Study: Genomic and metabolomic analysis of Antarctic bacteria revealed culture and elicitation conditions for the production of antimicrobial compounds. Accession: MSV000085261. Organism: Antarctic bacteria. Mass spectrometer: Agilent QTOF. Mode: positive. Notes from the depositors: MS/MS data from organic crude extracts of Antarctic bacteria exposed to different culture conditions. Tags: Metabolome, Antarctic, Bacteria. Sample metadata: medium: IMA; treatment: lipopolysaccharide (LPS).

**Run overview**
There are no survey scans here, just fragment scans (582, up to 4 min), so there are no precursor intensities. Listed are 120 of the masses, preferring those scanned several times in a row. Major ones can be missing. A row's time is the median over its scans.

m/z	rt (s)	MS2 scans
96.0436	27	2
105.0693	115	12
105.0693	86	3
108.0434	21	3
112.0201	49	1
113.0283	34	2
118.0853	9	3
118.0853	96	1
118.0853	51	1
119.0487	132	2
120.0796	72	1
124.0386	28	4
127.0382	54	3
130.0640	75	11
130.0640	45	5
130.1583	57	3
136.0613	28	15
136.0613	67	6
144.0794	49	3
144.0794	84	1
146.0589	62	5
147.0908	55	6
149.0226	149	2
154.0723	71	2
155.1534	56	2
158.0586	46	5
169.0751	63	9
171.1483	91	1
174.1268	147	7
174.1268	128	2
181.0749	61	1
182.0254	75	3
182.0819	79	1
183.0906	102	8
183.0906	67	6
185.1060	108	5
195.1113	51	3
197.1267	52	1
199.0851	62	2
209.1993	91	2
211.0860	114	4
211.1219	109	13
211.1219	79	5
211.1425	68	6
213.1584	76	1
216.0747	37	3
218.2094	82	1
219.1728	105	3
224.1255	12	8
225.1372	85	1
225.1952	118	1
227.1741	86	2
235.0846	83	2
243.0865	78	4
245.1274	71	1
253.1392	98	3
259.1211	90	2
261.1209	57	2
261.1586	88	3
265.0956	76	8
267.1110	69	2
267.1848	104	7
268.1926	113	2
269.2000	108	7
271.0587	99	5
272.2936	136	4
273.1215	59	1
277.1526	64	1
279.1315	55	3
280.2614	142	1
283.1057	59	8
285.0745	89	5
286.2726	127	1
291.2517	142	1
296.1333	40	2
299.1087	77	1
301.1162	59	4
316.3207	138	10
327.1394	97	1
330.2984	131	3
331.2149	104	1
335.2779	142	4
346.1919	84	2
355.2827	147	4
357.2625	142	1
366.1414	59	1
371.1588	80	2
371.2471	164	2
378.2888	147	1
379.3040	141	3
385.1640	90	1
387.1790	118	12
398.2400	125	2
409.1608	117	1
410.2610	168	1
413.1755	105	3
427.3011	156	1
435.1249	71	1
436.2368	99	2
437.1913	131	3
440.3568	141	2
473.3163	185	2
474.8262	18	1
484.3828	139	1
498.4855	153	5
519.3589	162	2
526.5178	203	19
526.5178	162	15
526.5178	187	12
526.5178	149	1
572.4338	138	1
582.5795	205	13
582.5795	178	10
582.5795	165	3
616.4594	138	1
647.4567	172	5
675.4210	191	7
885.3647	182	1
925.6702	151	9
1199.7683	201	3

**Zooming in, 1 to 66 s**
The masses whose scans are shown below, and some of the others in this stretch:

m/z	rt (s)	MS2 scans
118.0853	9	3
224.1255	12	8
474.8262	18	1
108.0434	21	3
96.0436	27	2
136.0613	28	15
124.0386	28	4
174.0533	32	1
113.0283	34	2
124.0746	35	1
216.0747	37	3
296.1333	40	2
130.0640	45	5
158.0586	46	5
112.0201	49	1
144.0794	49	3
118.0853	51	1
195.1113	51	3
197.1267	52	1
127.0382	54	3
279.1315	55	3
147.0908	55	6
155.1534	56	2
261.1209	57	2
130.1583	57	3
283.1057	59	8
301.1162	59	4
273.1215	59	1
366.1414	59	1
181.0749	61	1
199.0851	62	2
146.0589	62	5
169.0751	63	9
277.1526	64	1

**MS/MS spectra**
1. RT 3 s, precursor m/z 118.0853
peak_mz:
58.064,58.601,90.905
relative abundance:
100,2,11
Composition C5H12NO2+; not identified further. Estimated probability 0.91. Class: Carboxylic acids and derivatives.
Annotated peaks:
58.064 = C3H8N+ (C2H4O2 lost)

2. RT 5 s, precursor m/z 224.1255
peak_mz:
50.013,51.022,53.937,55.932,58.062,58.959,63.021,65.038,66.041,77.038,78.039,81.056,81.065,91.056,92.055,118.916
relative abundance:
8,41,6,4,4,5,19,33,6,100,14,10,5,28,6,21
Composition C12H18NO3+; not identified further. This scan alone may not settle the call. Estimated probability 0.98.
Annotated peaks:
51.022 = C4H3+
65.038 = C5H5+
77.038 = C6H5+

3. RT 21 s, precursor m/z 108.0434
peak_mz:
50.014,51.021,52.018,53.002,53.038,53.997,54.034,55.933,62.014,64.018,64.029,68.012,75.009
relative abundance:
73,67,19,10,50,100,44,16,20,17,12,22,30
Likely formula C6H5NO ([M+H]+, ion C6H6NO+). Estimated probability 0.88.
Annotated peaks:
53.002 = C3HO+ (C3H5N lost)
53.038 = C4H5+ (C2HNO lost)
53.997 = C2NO+ (C4H6 lost)
54.034 = C3H4N+ (C3H2O lost)
64.018 = C4H2N+ (C2H4O lost)
68.012 = C3H2NO+ (C3H4 lost)

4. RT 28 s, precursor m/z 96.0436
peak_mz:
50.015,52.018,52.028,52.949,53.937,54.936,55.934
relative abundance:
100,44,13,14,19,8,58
Likely formula C5H5NO ([M+H]+, ion C5H6NO+). This scan alone may not settle the call. Estimated probability 0.80.
Annotated peaks:
52.018 = C3H2N+ (C2H4O lost)
Structure candidates for C5H5NO [M+H]+, most likely first:
3-hydroxypyridine, Oc1cccnc1, p=30%
Pyridine-N-oxide, [O-][n+]1ccccc1, p=3%
2-Pyridone, O=c1cccc[nH]1, p=3%
none of these, p=64%

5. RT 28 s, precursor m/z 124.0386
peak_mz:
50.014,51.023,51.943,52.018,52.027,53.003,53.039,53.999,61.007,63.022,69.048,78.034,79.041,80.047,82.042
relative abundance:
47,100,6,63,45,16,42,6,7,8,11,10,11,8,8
[M+H]+ of C6H5NO2; best candidate, uncertain: nicotinic acid, O=C(O)c1cccnc1. Estimated probability 0.63.
Annotated peaks:
51.023 = C4H3+ (C2H3NO2 lost)
52.018 = C3H2N+ (C3H4O2 lost)
53.003 = C3HO+ (C3H5NO lost)
53.039 = C4H5+ (C2HNO2 lost)
63.022 = C5H3+ (CH3NO2 lost)
78.034 = C5H4N+ (CH2O2 lost)
Structure candidates for C6H5NO2 [M+H]+, most likely first:
nicotinic acid, O=C(O)c1cccnc1, p=63%
Isonicotinic acid, O=C(O)c1ccncc1, p=8%
none of these, p=29%

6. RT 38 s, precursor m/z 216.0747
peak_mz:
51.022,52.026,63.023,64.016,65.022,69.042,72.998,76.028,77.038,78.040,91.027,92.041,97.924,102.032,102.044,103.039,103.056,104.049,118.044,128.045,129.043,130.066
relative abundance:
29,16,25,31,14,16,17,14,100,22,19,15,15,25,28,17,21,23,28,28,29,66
Likely formula C11H9N3O2 ([M+H]+, ion C11H10N3O2+). This scan alone may not settle the call. Estimated probability 0.80.
Annotated peaks:
51.022 = C4H3+
63.023 = C5H3+
77.038 = C6H5+
91.027 = C5H3N2+
102.032 = C7H4N+
104.049 = C7H6N+
128.045 = C4H6N3O2+ (C7H4 lost)
129.043 = C8H5N2+ (C3H5NO2 lost)
130.066 = C9H8N+ (C2H2N2O2 lost)

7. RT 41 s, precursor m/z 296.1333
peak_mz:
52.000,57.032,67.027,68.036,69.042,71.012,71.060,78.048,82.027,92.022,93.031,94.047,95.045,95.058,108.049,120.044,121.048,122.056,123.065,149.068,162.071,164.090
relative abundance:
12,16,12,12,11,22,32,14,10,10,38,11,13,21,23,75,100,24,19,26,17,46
Likely N6,N6-Dimethyladenosine, CN(C)c1ncnc2c1ncn2C1OC(CO)C(O)C1O (C12H17N5O4, [M+H]+). Estimated probability 0.74.
Annotated peaks:
57.032 = C3H5O+
71.012 = C3H3O2+
71.060 = C3H7N2+
120.044 = C7H6NO+
121.048 = C4H9O4+
Structure candidates for C12H17N5O4 [M+H]+, most likely first:
N6,N6-Dimethyladenosine, CN(C)c1ncnc2c1ncn2C1OC(CO)C(O)C1O, p=74%
none of these, p=26%

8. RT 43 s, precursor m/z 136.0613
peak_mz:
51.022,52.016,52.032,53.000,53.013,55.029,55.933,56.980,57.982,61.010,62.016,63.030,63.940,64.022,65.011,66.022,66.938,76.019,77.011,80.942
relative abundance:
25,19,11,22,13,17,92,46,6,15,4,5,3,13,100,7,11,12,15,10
Composition C5H6N5+; not identified further. This scan alone may not settle the call. Much of the strong signal is not assigned to this ion.

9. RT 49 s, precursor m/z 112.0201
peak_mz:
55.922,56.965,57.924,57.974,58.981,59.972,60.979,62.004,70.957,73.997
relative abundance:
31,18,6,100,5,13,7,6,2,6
Reads as inorganic or metal-containing ion. Estimated probability 0.80.

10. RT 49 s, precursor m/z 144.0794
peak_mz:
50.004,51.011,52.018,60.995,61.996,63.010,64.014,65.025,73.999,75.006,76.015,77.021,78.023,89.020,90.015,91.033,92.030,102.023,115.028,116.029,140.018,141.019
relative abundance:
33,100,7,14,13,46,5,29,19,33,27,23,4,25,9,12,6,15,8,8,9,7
Composition C10H10N+; not identified further. This scan alone may not settle the call. Much of the strong signal is not assigned to this ion.

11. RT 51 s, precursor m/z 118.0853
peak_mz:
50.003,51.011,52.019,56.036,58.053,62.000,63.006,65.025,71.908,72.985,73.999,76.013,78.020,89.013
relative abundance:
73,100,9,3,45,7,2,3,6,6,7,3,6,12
Tentative composition C5H12NO2+.

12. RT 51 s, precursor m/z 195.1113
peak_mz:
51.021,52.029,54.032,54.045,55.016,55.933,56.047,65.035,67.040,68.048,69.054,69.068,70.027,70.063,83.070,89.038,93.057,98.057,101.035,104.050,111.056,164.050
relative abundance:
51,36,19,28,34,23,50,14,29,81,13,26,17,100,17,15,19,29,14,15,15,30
Composition C10H15N2O2+; not identified further. This scan alone may not settle the call. Estimated probability 0.97.
Annotated peaks:
51.021 = C4H3+
54.032 = C3H4N+
55.016 = C3H3O+
68.048 = C4H6N+
69.068 = C5H9+
89.038 = C7H5+
101.035 = C3H5N2O2+ (C7H10 lost)
104.050 = C7H6N+ (C3H9NO2 lost)
111.056 = C5H7N2O+ (C5H8O lost)

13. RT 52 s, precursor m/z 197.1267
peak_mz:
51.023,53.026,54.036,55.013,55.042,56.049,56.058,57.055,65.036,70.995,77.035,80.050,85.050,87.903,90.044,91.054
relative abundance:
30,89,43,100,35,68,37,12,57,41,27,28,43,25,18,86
Likely formula C10H16N2O2 ([M+H]+, ion C10H17N2O2+). This scan alone may not settle the call. Estimated probability 0.72.
Annotated peaks:
51.023 = C4H3+
56.049 = C3H6N+
80.050 = C5H6N+
91.054 = C7H7+

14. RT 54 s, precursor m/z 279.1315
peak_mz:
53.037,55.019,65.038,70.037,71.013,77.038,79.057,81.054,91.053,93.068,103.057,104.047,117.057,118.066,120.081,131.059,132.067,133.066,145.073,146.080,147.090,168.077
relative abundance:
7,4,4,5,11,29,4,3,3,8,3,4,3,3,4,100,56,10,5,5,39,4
Likely alpha-ribazole, Cc1cc2ncn(C3OC(CO)C(O)C3O)c2cc1C (C14H18N2O4, [M+H]+). Estimated probability 0.76. Class: Nucleoside and nucleotide analogues.
Annotated peaks:
53.037 = C4H5+
71.013 = C3H3O2+
77.038 = C6H5+ phenyl
93.068 = C7H9+
131.059 = C8H7N2+
146.080 = C6H12NO3+
147.090 = C9H11N2+ (*n1cnc2cc(C)c(C)cc21)
Structure candidates for C14H18N2O4 [M+H]+, most likely first:
alpha-ribazole, Cc1cc2ncn(C3OC(CO)C(O)C3O)c2cc1C, p=76%
2-(5,6-dimethylbenzimidazol-1-yl)oxane-3,4,5-triol, Cc1cc2ncn(C3OCC(O)C(O)C3O)c2cc1C, p=4%
none of these, p=20%

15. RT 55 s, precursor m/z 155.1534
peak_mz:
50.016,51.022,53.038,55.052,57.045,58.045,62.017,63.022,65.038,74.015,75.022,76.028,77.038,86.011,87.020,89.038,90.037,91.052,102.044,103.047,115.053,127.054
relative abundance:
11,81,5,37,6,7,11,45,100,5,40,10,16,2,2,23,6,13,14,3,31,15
Tentative composition C9H19N2+. Estimated probability 0.51.
Annotated peaks:
51.022 = C4H3+
53.038 = C4H5+
57.045 = C2H5N2+ (C7H14 lost)
63.022 = C5H3+
65.038 = C5H5+
77.038 = C6H5+

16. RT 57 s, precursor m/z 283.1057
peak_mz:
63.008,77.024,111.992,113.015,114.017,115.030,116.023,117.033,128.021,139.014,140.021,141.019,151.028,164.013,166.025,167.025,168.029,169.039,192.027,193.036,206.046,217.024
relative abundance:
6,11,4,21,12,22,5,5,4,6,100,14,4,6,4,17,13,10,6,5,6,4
Likely formula C16H14N2O3 ([M+H]+, ion C16H15N2O3+). Estimated probability 0.87. Class: Harmala alkaloids. This scan alone may not settle the call.
Annotated peaks:
63.008 = CH3O3+
77.024 = C2H5O3+
114.017 = C4H4NO3+
139.014 = C5H3N2O3+

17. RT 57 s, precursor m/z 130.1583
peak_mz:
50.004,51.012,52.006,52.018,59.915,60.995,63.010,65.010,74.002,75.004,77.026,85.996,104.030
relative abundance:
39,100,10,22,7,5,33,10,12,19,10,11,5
Tentative composition C8H20N+. Much of the strong signal is not assigned to this ion.

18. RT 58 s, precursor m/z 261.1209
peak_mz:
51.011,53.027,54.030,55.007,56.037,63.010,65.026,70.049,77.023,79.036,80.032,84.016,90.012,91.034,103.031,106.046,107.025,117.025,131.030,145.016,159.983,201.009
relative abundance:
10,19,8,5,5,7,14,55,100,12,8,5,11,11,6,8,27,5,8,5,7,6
Tentatively cyclo(tyrosyl-prolyl), O=C1NC(Cc2ccc(O)cc2)C(=O)N2CCCC12 or a related isomer (C14H16N2O3, [M+H]+). Estimated probability 0.67. Class: Carboxylic acids and derivatives. This scan alone may not settle the call.
Annotated peaks:
77.023 = C2H5O3+
107.025 = C5H3N2O+

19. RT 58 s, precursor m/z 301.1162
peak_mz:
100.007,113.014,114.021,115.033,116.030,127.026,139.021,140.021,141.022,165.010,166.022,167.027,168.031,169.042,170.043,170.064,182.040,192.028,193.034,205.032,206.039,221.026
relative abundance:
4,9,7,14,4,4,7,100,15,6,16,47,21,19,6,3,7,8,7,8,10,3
Composition C16H17N2O4+; not identified further. This scan alone may not settle the call.

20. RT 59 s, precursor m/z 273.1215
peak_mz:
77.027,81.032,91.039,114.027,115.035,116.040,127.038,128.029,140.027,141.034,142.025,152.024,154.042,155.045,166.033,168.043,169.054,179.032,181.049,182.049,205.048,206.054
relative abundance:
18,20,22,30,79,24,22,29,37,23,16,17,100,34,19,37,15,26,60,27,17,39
Composition C15H17N2O3+; not identified further. This scan alone may not settle the call.

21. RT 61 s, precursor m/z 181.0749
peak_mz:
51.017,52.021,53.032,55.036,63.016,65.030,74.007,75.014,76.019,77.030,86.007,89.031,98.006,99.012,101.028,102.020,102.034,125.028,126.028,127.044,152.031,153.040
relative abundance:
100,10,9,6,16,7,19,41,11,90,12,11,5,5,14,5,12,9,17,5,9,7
Composition C12H9N2+; not identified further. This scan alone may not settle the call. Much of the strong signal is not assigned to this ion.

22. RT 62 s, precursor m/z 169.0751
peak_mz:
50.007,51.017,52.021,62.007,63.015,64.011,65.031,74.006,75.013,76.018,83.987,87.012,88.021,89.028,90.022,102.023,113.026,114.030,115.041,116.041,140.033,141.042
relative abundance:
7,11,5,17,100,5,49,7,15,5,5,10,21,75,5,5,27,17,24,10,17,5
Composition C11H9N2+; not identified further. This scan alone may not settle the call. Much of the strong signal is not assigned to this ion.

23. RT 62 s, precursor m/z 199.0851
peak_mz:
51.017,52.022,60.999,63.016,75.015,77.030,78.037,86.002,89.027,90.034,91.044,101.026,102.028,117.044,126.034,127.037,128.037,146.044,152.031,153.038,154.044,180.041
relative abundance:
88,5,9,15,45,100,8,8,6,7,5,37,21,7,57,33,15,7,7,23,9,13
Composition C12H11N2O+; not identified further. This scan alone may not settle the call. Much of the strong signal is not assigned to this ion.

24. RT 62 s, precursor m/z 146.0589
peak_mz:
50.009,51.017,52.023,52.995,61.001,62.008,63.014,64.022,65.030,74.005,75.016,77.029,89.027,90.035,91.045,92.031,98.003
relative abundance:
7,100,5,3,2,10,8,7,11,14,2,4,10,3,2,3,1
Composition C9H8NO+; not identified further. Much of the strong signal is not assigned to this ion.

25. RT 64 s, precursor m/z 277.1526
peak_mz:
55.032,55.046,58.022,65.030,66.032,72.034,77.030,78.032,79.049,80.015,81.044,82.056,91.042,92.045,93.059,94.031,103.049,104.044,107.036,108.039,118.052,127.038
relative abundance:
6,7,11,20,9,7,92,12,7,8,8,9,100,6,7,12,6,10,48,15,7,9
Composition C15H21N2O3+; not identified further. This scan alone may not settle the call.

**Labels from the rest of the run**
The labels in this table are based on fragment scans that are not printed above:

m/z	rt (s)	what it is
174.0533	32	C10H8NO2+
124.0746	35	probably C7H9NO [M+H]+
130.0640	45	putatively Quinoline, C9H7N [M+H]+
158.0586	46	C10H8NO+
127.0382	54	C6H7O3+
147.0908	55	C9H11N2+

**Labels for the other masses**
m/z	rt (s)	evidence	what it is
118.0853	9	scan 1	C5H12NO2+
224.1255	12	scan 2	probably C12H18NO3+
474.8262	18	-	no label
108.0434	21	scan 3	probably C6H5NO [M+H]+
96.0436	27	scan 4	probably C5H5NO [M+H]+
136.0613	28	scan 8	probably C5H6N5+ (the spectrum may be mixed)
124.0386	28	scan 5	tentatively nicotinic acid, C6H5NO2 [M+H]+
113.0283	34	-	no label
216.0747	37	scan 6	probably C11H9N3O2 [M+H]+
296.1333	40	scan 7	likely N6,N6-Dimethyladenosine, C12H17N5O4 [M+H]+
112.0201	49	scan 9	probably an inorganic or metal-containing ion
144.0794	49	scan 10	probably C10H10N+ (the spectrum may be mixed)
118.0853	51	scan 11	tentatively C5H12NO2+
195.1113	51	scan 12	probably C10H15N2O2+
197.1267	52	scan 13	probably C10H16N2O2 [M+H]+
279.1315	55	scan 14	likely alpha-ribazole, C14H18N2O4 [M+H]+
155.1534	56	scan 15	tentatively C9H19N2+
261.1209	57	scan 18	tentatively cyclo(tyrosyl-prolyl) or an isomer, C14H16N2O3 [M+H]+
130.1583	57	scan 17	tentatively C8H20N+ (the spectrum may be mixed)
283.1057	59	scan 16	probably C16H14N2O3 [M+H]+
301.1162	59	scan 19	probably C16H17N2O4+
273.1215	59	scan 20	probably C15H17N2O3+
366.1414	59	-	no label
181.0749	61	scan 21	probably C12H9N2+ (the spectrum may be mixed)
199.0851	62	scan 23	probably C12H11N2O+ (the spectrum may be mixed)
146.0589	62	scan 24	probably C9H8NO+ (the spectrum may be mixed)
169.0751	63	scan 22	probably C11H9N2+ (the spectrum may be mixed)
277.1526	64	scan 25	probably C15H21N2O3+